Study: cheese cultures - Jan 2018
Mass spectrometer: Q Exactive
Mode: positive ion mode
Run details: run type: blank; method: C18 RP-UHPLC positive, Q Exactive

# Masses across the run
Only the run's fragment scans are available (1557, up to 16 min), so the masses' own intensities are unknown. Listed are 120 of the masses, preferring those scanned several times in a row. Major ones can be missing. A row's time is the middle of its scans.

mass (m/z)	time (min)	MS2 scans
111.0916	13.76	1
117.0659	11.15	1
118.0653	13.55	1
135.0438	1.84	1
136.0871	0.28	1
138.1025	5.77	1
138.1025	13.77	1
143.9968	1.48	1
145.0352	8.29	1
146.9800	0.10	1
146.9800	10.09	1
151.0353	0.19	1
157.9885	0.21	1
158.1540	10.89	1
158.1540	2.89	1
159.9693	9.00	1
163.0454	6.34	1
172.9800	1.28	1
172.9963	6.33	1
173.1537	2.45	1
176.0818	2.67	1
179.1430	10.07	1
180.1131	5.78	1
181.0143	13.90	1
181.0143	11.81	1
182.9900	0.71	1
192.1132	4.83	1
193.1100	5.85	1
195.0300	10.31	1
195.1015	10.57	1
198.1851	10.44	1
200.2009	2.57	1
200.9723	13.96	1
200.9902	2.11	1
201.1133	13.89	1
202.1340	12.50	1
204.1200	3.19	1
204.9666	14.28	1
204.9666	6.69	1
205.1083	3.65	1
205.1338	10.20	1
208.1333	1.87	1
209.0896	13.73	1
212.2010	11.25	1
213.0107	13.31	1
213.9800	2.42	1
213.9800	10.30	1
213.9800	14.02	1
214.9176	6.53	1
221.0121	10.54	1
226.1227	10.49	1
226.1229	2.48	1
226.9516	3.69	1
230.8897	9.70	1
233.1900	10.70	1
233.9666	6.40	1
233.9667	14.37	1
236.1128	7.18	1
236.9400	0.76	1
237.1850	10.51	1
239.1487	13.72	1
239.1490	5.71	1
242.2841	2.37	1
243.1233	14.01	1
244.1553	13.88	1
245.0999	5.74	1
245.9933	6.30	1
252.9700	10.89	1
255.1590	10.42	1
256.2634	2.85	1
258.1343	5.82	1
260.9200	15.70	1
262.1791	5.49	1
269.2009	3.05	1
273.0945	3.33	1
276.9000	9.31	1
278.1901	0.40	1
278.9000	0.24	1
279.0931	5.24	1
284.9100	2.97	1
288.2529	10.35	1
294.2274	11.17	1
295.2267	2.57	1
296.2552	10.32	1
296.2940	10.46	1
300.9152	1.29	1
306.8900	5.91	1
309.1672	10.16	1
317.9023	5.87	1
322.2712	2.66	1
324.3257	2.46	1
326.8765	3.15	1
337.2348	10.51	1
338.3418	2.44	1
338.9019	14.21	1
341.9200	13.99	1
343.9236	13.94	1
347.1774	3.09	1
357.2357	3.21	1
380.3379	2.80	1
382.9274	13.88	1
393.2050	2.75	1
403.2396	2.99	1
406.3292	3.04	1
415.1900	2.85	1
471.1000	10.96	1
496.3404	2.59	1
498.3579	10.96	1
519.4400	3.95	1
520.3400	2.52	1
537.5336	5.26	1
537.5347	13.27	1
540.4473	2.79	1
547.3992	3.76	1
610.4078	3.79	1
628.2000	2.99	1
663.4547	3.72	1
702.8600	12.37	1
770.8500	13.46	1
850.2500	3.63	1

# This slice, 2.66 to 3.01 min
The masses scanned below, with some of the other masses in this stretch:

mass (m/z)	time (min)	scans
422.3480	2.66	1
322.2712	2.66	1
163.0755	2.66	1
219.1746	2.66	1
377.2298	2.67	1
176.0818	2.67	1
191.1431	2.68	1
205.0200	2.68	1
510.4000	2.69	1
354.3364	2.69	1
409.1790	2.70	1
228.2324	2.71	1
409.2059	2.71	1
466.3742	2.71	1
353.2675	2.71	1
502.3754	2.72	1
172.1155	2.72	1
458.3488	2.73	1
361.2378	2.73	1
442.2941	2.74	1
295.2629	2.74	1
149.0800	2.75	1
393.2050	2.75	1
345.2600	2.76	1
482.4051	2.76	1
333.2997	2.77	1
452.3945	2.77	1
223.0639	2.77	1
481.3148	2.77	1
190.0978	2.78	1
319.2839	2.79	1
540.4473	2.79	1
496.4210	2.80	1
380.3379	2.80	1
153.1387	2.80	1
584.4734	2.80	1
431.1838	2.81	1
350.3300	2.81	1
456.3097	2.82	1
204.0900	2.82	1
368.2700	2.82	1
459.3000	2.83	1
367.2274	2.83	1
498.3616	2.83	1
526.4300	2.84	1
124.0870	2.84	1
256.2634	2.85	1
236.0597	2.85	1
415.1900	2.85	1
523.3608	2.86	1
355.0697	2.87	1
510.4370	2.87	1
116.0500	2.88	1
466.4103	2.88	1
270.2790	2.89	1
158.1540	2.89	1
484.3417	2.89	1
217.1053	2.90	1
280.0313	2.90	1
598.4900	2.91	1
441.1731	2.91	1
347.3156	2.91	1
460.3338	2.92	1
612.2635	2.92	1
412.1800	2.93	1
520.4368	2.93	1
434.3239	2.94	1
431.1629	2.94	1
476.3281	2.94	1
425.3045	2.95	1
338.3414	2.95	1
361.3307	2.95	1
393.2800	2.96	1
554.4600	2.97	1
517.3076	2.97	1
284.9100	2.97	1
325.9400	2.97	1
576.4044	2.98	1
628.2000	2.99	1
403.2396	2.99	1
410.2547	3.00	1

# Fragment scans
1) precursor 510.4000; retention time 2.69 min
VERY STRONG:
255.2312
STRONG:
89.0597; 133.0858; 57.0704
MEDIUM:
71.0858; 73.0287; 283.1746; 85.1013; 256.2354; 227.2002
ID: Tentatively CCCCCCCCCCCCCC(=O)OCCOCCOCCOCCOCCOCCO or a related isomer (C26H52O8, [M+NH4]+).
Peak assignments: 283.1746: C12H27O7+; 255.2312: C16H31O2+; 227.2002: C14H27O2+; 133.0858: C6H13O3+; 89.0597: C4H9O2+; 85.1013: C6H13+; 73.0287: C3H5O2+; 71.0858: C5H11+; 57.0704: C4H9+

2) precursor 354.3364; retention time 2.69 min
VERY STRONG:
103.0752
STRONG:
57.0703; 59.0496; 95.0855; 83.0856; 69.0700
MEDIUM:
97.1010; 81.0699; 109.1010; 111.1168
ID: Composition C22H44NO2+; not identified further.
Peak assignments: 111.1168: C8H15+; 109.1010: C8H13+; 103.0752: C5H11O2+; 97.1010: C7H13+; 95.0855: C7H11+; 83.0856: C6H11+; 81.0699: C6H9+; 69.0700: C5H9+; 59.0496: C3H7O+; 57.0703: C4H9+

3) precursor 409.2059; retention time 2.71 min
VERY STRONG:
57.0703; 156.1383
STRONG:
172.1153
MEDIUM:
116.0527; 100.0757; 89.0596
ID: Unknown.

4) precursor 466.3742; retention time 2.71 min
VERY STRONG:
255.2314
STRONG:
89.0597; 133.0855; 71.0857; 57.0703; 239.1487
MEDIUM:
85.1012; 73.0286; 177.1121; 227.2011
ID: Tentatively CCCCCCCCCCCCCC(=O)OCCOCCOCCOCCOCCO or a related isomer (C24H48O7, [M+NH4]+).
Peak assignments: 255.2314: C16H31O2+; 239.1487: C10H23O6+; 227.2011: C14H27O2+; 85.1012: C6H13+; 73.0286: C3H5O2+; 71.0857: C5H11+; 57.0703: C4H9+

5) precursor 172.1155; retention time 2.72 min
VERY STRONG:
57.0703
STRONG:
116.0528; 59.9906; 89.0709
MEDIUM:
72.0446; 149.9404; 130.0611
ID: Likely formula C9H17NS ([M+H]+, ion C9H18NS+).
Peak assignments: 116.0528: C5H10NS+ (loss of C4H8); 59.9906: CH2NS+; 57.0703: C4H9+
Candidates for C9H17NS [M+H]+, with the chance of each: CC(C)CCCCCN=C=S (in silico) 15%; 1-isothiocyanato-2,4,4-trimethylpentane, CC(CN=C=S)CC(C)(C)C 9%; 2-isothiocyanato-2,4,4-trimethylpentane, CC(C)(C)CC(C)(C)N=C=S 7%; not listed 69%

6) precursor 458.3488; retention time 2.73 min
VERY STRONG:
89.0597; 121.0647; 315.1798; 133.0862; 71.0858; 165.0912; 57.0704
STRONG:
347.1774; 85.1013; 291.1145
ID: Likely formula C25H44O6 ([M+NH4]+, ion C25H48NO6+). Class: Benzene and substituted derivatives.
Peak assignments: 315.1798: C16H27O6+; 165.0912: C10H13O2+; 121.0647: C8H9O+; 85.1013: C6H13+; 71.0858: C5H11+; 57.0704: C4H9+
Candidates for C25H44O6 [M+NH4]+, with the chance of each: CCCCCCC(C)(C)c1ccc(OCCOCCOCCOCCOCCO)cc1 28%; CCCCCCCCCc1ccc(OCCOCCOCCOCCOCCO)cc1 14%; not listed 58%

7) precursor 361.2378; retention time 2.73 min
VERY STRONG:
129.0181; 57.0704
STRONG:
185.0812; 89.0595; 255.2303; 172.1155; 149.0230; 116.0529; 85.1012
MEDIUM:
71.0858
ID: Best ion formula, uncertain: C22H33O4+.
Peak assignments: 185.0812: C9H13O4+; 149.0230: C8H5O3+; 129.0181: C5H5O4+; 85.1012: C6H13+; 71.0858: C5H11+; 57.0704: C4H9+

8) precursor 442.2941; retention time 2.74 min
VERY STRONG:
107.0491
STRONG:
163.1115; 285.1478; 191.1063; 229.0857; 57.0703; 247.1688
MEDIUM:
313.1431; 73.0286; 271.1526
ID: Likely formula C27H36O4 ([M+NH4]+, ion C27H40NO4+). Class: Benzene and substituted derivatives.
Peak assignments: 313.1431: C19H21O4+; 285.1478: C18H21O3+; 247.1688: C16H23O2+; 229.0857: C14H13O3+; 191.1063: C12H15O2+; 163.1115: C11H15O+; 107.0491: C7H7O+; 73.0286: C3H5O2+; 57.0703: C4H9+

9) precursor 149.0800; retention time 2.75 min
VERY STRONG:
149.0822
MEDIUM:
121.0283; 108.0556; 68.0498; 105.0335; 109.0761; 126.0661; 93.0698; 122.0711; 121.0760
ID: Unknown.

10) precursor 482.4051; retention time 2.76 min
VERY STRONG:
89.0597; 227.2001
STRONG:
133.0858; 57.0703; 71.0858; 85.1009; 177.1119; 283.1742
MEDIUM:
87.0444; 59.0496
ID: Likely formula C25H52O7 ([M+NH4]+, ion C25H56NO7+).
Peak assignments: 283.1742: C12H27O7+; 227.2001: C14H27O2+; 87.0444: C4H7O2+; 85.1009: C6H13+; 71.0858: C5H11+; 59.0496: C3H7O+; 57.0703: C4H9+
Candidates for C25H52O7 [M+NH4]+, with the chance of each: CCCCCCCCCCCCCOCCOCCOCCOCCOCCOCCO 46%; CC(C)CCCCCCCCCCOCCOCCOCCOCCOCCOCCO 4%; not listed 50%

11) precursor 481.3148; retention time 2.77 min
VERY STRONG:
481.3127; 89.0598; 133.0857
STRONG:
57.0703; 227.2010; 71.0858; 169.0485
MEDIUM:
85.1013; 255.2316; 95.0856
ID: Candidate ion formulas, none certain: C27H45O7+ 0.26.

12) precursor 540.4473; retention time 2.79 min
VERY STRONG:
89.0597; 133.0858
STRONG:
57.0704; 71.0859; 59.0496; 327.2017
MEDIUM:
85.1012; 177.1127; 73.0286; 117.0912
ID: Tentatively CCCCCCCCCCCCCCOCCOCCOCCOCCOCCOCCOCCO or a related isomer (C28H58O8, [M+NH4]+). Class: Organooxygen compounds.
Peak assignments: 327.2017: C14H31O8+; 117.0912: C6H13O2+; 85.1012: C6H13+; 73.0286: C3H5O2+; 71.0859: C5H11+; 59.0496: C3H7O+; 57.0704: C4H9+
Candidates for C28H58O8 [M+NH4]+, with the chance of each: CCCCCCCCCCCCCCOCCOCCOCCOCCOCCOCCOCCO 29%; CCCCCCCCCCCCOCC(C)OCC(C)OCCOCCOCCOCCOCCO 17%; CCCCCCCCCCCCCOCC(C)OCCOCCOCCOCCOCCOCCO 10%; not listed 44%

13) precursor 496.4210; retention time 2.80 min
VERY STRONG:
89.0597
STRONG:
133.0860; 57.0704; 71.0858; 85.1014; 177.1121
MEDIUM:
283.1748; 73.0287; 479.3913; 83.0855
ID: Tentatively 3,6,9,12,15,18-Hexaoxadotriacontan-1-ol, CCCCCCCCCCCCCCOCCOCCOCCOCCOCCOCCO or a related isomer (C26H54O7, [M+NH4]+). Class: Organooxygen compounds.
Peak assignments: 479.3913: C26H55O7+ (loss of NH3); 283.1748: C12H27O7+; 85.1014: C6H13+; 83.0855: C6H11+; 73.0287: C3H5O2+; 71.0858: C5H11+; 57.0704: C4H9+
Candidates for C26H54O7 [M+NH4]+, with the chance of each: 3,6,9,12,15,18-Hexaoxadotriacontan-1-ol, CCCCCCCCCCCCCCOCCOCCOCCOCCOCCOCCO 35%; not listed 65%

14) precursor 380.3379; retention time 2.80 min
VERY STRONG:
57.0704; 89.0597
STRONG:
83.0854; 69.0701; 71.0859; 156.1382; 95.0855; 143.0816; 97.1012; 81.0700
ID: No annotation.

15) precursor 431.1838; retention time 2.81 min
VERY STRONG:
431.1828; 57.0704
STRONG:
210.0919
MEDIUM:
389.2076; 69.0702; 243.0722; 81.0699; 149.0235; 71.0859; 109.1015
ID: Best ion formula, uncertain: C18H36N2NaO2S3+.
Peak assignments: 431.1828: precursor; 109.1015: C8H13+; 81.0699: C6H9+; 71.0859: C5H11+; 69.0702: C5H9+; 57.0704: C4H9+
Candidates for C18H36N2O2S3 [M+Na]+, with the chance of each: S-(dibutylcarbamoyldisulfanyl) N,N-dibutylcarbamothioate, CCCCN(CCCC)C(=O)SSSC(=O)N(CCCC)CCCC 31%; CC(C)CN(CC(C)C)C(=O)SSSC(=O)N(CC(C)C)CC(C)C (in silico) 5%; not listed 64%

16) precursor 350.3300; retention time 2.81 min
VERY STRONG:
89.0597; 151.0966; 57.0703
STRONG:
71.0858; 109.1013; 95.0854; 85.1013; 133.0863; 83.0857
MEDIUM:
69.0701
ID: No annotation.

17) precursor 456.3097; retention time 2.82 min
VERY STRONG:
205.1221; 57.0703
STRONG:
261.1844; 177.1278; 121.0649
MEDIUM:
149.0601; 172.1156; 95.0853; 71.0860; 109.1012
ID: Candidate ion formulas, none certain: C28H42NO4+ 0.47; C21H47NO7P+ 0.10.

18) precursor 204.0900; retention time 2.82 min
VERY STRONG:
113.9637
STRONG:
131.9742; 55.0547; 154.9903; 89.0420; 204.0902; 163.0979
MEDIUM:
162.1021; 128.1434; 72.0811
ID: No annotation.

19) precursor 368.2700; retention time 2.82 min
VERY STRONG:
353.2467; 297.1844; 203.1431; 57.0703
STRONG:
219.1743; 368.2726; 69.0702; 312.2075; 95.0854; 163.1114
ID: Candidate ion formulas, none certain: C23H34N3O+ 0.36. Mass differences fit C4H8 to 312.2075.

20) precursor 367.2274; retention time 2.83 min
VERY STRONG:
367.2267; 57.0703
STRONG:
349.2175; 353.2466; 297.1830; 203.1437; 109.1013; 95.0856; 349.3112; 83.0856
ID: Mass differences fit H2O to 349.2175.

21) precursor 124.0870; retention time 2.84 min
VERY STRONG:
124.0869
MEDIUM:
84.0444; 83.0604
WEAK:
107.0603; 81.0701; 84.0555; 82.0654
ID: Composition C6H10N3+; not identified further. Class: Diazines.
Peak assignments: 124.0869: precursor; 107.0603: C6H7N2+ (loss of NH3); 84.0555: C3H6N3+ (loss of C3H4); 83.0604: C4H7N2+ (loss of C2H3N); 82.0654: C5H8N+ (loss of CH2N2)

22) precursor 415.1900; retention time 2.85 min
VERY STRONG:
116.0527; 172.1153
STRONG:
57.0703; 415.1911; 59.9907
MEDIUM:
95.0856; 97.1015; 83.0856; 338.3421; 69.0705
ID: Candidate ion formulas, none certain: C19H31N2O6S+ 0.26.

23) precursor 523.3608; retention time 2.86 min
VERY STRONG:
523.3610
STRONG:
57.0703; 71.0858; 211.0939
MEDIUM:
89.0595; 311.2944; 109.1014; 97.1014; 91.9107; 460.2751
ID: Comes out with scan 13, and together they fit one molecule, C26H54O7, as [M+NH4]+ there and [M+2Na-H]+ here. Without that clue: Candidate ion formulas, none certain: C28H52NaO7+ 0.14.

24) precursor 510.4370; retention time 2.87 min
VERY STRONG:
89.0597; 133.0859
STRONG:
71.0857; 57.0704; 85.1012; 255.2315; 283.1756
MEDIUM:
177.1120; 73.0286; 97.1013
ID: Tentatively CCCCCCCCCCCCCCCOCCOCCOCCOCCOCCOCCO or a related isomer (C27H56O7, [M+NH4]+).
Peak assignments: 283.1756: C12H27O7+; 255.2315: C16H31O2+; 97.1013: C7H13+; 85.1012: C6H13+; 73.0286: C3H5O2+; 71.0857: C5H11+; 57.0704: C4H9+

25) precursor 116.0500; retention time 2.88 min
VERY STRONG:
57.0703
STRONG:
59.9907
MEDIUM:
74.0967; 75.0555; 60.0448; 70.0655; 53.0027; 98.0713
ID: Unknown.

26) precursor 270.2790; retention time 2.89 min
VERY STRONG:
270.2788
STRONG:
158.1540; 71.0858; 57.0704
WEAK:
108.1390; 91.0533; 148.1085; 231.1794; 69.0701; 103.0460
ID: Composition C17H36NO+; not identified further.
Peak assignments: 270.2788: precursor; 158.1540: C9H20NO+; 71.0858: C5H11+; 69.0701: C5H9+; 57.0704: C4H9+

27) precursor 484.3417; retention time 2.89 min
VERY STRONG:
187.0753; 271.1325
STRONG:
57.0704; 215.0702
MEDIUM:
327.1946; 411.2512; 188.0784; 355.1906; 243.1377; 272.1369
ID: Candidate ion formulas, none certain: C30H46NO4+ 0.86. Assuming C30H46NO4+: fragment formulas: 411.2512 C26H35O4+, 355.1906 C22H27O4+, 327.1946 C21H27O3+, 271.1325 C17H19O3+, 243.1377 C16H19O2+, 215.0702 C13H11O3+, 187.0753 C12H11O2+, 57.0704 C4H9+.

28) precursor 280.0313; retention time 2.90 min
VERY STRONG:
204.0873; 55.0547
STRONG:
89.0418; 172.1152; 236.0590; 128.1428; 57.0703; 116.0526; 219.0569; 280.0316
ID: Candidate ion formulas, none certain: C9H14NO5S2+ 0.14.

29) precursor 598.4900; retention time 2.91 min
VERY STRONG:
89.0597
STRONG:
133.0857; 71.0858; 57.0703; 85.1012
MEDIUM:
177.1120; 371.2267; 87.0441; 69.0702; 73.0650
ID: Tentatively CCCCCCCCCCCCCCCOCCOCCOCCOCCOCCOCCOCCOCCO or a related isomer (C31H64O9, [M+NH4]+). Class: Organooxygen compounds.
Peak assignments: 371.2267: C16H35O9+; 87.0441: C4H7O2+; 85.1012: C6H13+; 73.0650: C4H9O+; 71.0858: C5H11+; 69.0702: C5H9+; 57.0703: C4H9+

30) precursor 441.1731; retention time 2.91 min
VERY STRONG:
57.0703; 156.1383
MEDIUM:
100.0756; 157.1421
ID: Best ion formula, uncertain: C19H30NaO10+. This spectrum alone may not be enough to confirm it.
Peak assignments: 57.0703: C4H9+

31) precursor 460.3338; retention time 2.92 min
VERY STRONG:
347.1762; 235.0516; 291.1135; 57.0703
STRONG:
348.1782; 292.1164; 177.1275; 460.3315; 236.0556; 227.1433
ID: No annotation.

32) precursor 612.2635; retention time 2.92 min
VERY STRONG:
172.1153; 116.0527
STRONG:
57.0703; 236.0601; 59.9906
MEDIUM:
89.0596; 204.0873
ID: No annotation.

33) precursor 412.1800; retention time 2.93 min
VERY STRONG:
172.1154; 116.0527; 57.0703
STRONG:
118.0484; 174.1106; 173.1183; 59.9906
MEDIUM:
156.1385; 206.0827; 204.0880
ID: No confident match or formula.

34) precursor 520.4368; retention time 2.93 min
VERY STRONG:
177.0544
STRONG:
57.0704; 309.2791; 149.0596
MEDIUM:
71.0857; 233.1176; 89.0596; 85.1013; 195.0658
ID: Likely formula C32H54O4 ([M+NH4]+, ion C32H58NO4+).
Peak assignments: 309.2791: C20H37O2+; 233.1176: C14H17O3+; 195.0658: C10H11O4+; 177.0544: C10H9O3+; 149.0596: C9H9O2+; 85.1013: C6H13+; 71.0857: C5H11+; 57.0704: C4H9+

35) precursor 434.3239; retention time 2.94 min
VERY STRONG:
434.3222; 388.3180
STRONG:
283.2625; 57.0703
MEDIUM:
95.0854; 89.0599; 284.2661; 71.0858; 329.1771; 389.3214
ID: Candidate ion formulas, none certain: C24H45NNaO4+ 0.12. Mass differences fit CH2O2 to 388.3180.

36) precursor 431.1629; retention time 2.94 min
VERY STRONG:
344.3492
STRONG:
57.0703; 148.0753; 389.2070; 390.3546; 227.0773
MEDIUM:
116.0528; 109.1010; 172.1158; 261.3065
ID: Unassigned.

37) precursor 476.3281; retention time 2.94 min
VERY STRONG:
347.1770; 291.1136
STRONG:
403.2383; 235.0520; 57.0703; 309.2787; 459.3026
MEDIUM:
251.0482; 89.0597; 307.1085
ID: Best ion formula, uncertain: C28H47NO3P+. Class: Benzene and substituted derivatives.
Peak assignments: 459.3026: C28H44O3P+ (loss of NH3); 403.2383: C24H36O3P+ (loss of C4H11N); 347.1770: C20H28O3P+; 291.1136: C16H20O3P+; 235.0520: C12H12O3P+; 57.0703: C4H9+
Candidates for C28H43O3P [M+NH4]+, with the chance of each: bis(2,4-ditert-butylphenyl) hydrogen phosphite, CC(C)(C)c1ccc(OP(O)Oc2ccc(C(C)(C)C)cc2C(C)(C)C)c(C(C)(C)C)c1 29%; not listed 71%

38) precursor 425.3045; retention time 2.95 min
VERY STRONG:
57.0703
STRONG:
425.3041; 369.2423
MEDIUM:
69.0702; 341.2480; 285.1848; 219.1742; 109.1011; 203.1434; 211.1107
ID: Best ion formula, uncertain: C28H41O3+.
Peak assignments: 425.3041: precursor; 369.2423: C24H33O3+ (loss of C4H8); 341.2480: C23H33O2+ (loss of C5H8O); 285.1848: C19H25O2+; 219.1742: C15H23O+; 211.1107: C15H15O+; 203.1434: C14H19O+; 109.1011: C8H13+; 69.0702: C5H9+; 57.0703: C4H9+

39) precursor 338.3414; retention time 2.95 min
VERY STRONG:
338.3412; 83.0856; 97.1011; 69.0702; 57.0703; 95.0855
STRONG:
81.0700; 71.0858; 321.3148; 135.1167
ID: Likely formula C22H43NO ([M+H]+, ion C22H44NO+). Class: Fatty Acyls.
Peak assignments: 338.3412: precursor; 321.3148: C22H41O+ (loss of NH3); 135.1167: C10H15+; 97.1011: C7H13+; 95.0855: C7H11+; 83.0856: C6H11+; 81.0700: C6H9+; 71.0858: C5H11+; 69.0702: C5H9+; 57.0703: C4H9+

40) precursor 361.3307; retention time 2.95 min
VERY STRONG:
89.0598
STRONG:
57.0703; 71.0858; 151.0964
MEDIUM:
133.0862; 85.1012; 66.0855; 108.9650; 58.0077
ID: Tentatively 2-[2-(2-pentadecoxyethoxy)ethoxy]ethanol, CCCCCCCCCCCCCCCOCCOCCOCCO or a related isomer (C21H44O4, [M+H]+). Class: Organooxygen compounds.
Peak assignments: 151.0964: C6H15O4+; 85.1012: C6H13+; 71.0858: C5H11+; 57.0703: C4H9+
Candidates for C21H44O4 [M+H]+, with the chance of each: 2-[2-(2-pentadecoxyethoxy)ethoxy]ethanol, CCCCCCCCCCCCCCCOCCOCCOCCO 38%; not listed 62%

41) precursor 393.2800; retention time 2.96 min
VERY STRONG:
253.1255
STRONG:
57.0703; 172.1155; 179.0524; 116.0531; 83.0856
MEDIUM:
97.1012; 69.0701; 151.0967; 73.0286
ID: Not annotated.

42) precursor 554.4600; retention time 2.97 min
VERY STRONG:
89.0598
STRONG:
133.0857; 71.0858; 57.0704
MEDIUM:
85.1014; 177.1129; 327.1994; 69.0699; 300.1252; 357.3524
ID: Tentatively CCCCCCCCCCCCCCCOCCOCCOCCOCCOCCOCCOCCO or a related isomer (C29H60O8, [M+NH4]+). Class: Organooxygen compounds.
Peak assignments: 327.1994: C14H31O8+; 85.1014: C6H13+; 71.0858: C5H11+; 69.0699: C5H9+; 57.0704: C4H9+

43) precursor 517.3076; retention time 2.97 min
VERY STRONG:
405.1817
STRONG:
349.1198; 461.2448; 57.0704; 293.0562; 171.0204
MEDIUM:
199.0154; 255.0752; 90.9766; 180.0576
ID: Mass differences fit C4H8 to 461.2448.

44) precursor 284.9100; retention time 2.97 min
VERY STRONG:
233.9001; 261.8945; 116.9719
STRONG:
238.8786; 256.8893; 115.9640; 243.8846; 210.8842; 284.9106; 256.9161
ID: Reads as inorganic or metal-containing ion.

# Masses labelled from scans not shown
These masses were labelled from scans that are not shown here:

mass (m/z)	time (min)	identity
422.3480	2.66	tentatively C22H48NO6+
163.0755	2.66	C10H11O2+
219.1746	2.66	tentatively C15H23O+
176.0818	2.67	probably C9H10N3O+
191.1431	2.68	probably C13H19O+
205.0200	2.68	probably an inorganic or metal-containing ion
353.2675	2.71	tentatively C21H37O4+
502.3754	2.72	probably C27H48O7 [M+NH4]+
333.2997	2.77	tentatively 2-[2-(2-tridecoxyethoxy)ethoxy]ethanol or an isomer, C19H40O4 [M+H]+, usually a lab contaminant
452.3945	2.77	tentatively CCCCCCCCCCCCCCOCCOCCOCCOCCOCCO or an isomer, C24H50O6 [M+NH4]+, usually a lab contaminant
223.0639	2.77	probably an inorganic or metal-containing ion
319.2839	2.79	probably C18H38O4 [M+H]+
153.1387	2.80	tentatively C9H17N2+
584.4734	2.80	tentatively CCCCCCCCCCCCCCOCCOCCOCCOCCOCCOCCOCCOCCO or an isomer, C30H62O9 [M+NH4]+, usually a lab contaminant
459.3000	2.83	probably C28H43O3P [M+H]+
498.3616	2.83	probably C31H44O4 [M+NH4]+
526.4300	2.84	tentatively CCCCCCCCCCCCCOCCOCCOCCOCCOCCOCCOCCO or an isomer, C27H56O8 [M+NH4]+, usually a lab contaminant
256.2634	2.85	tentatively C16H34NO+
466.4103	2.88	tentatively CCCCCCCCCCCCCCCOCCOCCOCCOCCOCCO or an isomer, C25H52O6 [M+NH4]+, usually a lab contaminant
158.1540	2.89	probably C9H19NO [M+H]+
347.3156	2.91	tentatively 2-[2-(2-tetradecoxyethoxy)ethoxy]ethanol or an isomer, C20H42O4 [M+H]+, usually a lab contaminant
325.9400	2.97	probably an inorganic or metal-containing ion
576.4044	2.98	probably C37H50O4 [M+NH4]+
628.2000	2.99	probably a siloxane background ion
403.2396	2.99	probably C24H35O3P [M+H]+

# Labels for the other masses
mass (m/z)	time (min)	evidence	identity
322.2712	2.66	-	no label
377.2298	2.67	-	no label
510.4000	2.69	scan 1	tentatively CCCCCCCCCCCCCC(=O)OCCOCCOCCOCCOCCOCCO or an isomer, C26H52O8 [M+NH4]+, usually a lab contaminant
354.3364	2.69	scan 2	C22H44NO2+
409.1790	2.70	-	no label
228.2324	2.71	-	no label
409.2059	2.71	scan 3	no label
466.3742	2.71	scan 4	tentatively CCCCCCCCCCCCCC(=O)OCCOCCOCCOCCOCCO or an isomer, C24H48O7 [M+NH4]+, usually a lab contaminant
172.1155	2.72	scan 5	probably C9H17NS [M+H]+
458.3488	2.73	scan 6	probably C25H44O6 [M+NH4]+
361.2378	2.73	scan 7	tentatively C22H33O4+
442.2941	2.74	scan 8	probably C27H36O4 [M+NH4]+
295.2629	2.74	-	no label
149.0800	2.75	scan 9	no label
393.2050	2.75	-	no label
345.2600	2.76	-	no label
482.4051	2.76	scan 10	probably C25H52O7 [M+NH4]+
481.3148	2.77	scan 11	no label
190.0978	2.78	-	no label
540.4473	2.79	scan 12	tentatively CCCCCCCCCCCCCCOCCOCCOCCOCCOCCOCCOCCO or an isomer, C28H58O8 [M+NH4]+, usually a lab contaminant
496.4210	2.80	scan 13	tentatively 3,6,9,12,15,18-Hexaoxadotriacontan-1-ol or an isomer, C26H54O7 [M+NH4]+, usually a lab contaminant
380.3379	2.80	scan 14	no label
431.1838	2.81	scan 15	tentatively C18H36N2NaO2S3+
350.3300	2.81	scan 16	no label
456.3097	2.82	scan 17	no label
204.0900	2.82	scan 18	no label
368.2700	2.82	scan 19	no label
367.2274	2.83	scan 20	no label
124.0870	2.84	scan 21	C6H10N3+
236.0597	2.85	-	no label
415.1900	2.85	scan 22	no label
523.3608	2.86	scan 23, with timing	probably [M+2Na-H]+ of the molecule that gives 496.4210 (tentatively 3,6,9,12,15,18-Hexaoxadotriacontan-1-ol or an isomer), usually a lab contaminant
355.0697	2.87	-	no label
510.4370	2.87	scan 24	tentatively CCCCCCCCCCCCCCCOCCOCCOCCOCCOCCOCCO or an isomer, C27H56O7 [M+NH4]+, usually a lab contaminant
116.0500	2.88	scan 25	no label
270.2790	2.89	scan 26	C17H36NO+
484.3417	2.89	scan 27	no label
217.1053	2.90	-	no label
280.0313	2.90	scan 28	no label
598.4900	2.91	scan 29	tentatively CCCCCCCCCCCCCCCOCCOCCOCCOCCOCCOCCOCCOCCO or an isomer, C31H64O9 [M+NH4]+, usually a lab contaminant
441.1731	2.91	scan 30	tentatively C19H30NaO10+
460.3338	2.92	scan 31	no label
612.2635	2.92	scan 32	no label
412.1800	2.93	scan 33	no label
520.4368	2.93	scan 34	probably C32H54O4 [M+NH4]+
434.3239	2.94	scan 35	no label
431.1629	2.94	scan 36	no label
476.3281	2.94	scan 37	tentatively C28H47NO3P+
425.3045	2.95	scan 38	tentatively C28H41O3+
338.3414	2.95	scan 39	probably C22H43NO [M+H]+
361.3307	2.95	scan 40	tentatively 2-[2-(2-pentadecoxyethoxy)ethoxy]ethanol or an isomer, C21H44O4 [M+H]+, usually a lab contaminant
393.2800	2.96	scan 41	no label
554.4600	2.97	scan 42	tentatively CCCCCCCCCCCCCCCOCCOCCOCCOCCOCCOCCOCCO or an isomer, C29H60O8 [M+NH4]+, usually a lab contaminant
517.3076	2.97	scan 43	no label
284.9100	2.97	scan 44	probably an inorganic or metal-containing ion
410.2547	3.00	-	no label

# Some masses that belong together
- At 2.80 min, 2 masses probably come from one molecule, tentatively 3,6,9,12,15,18-Hexaoxadotriacontan-1-ol or an isomer (C26H54O7), usually a lab contaminant: 496.4210 [M+NH4]+ and 523.3608 [M+2Na-H]+.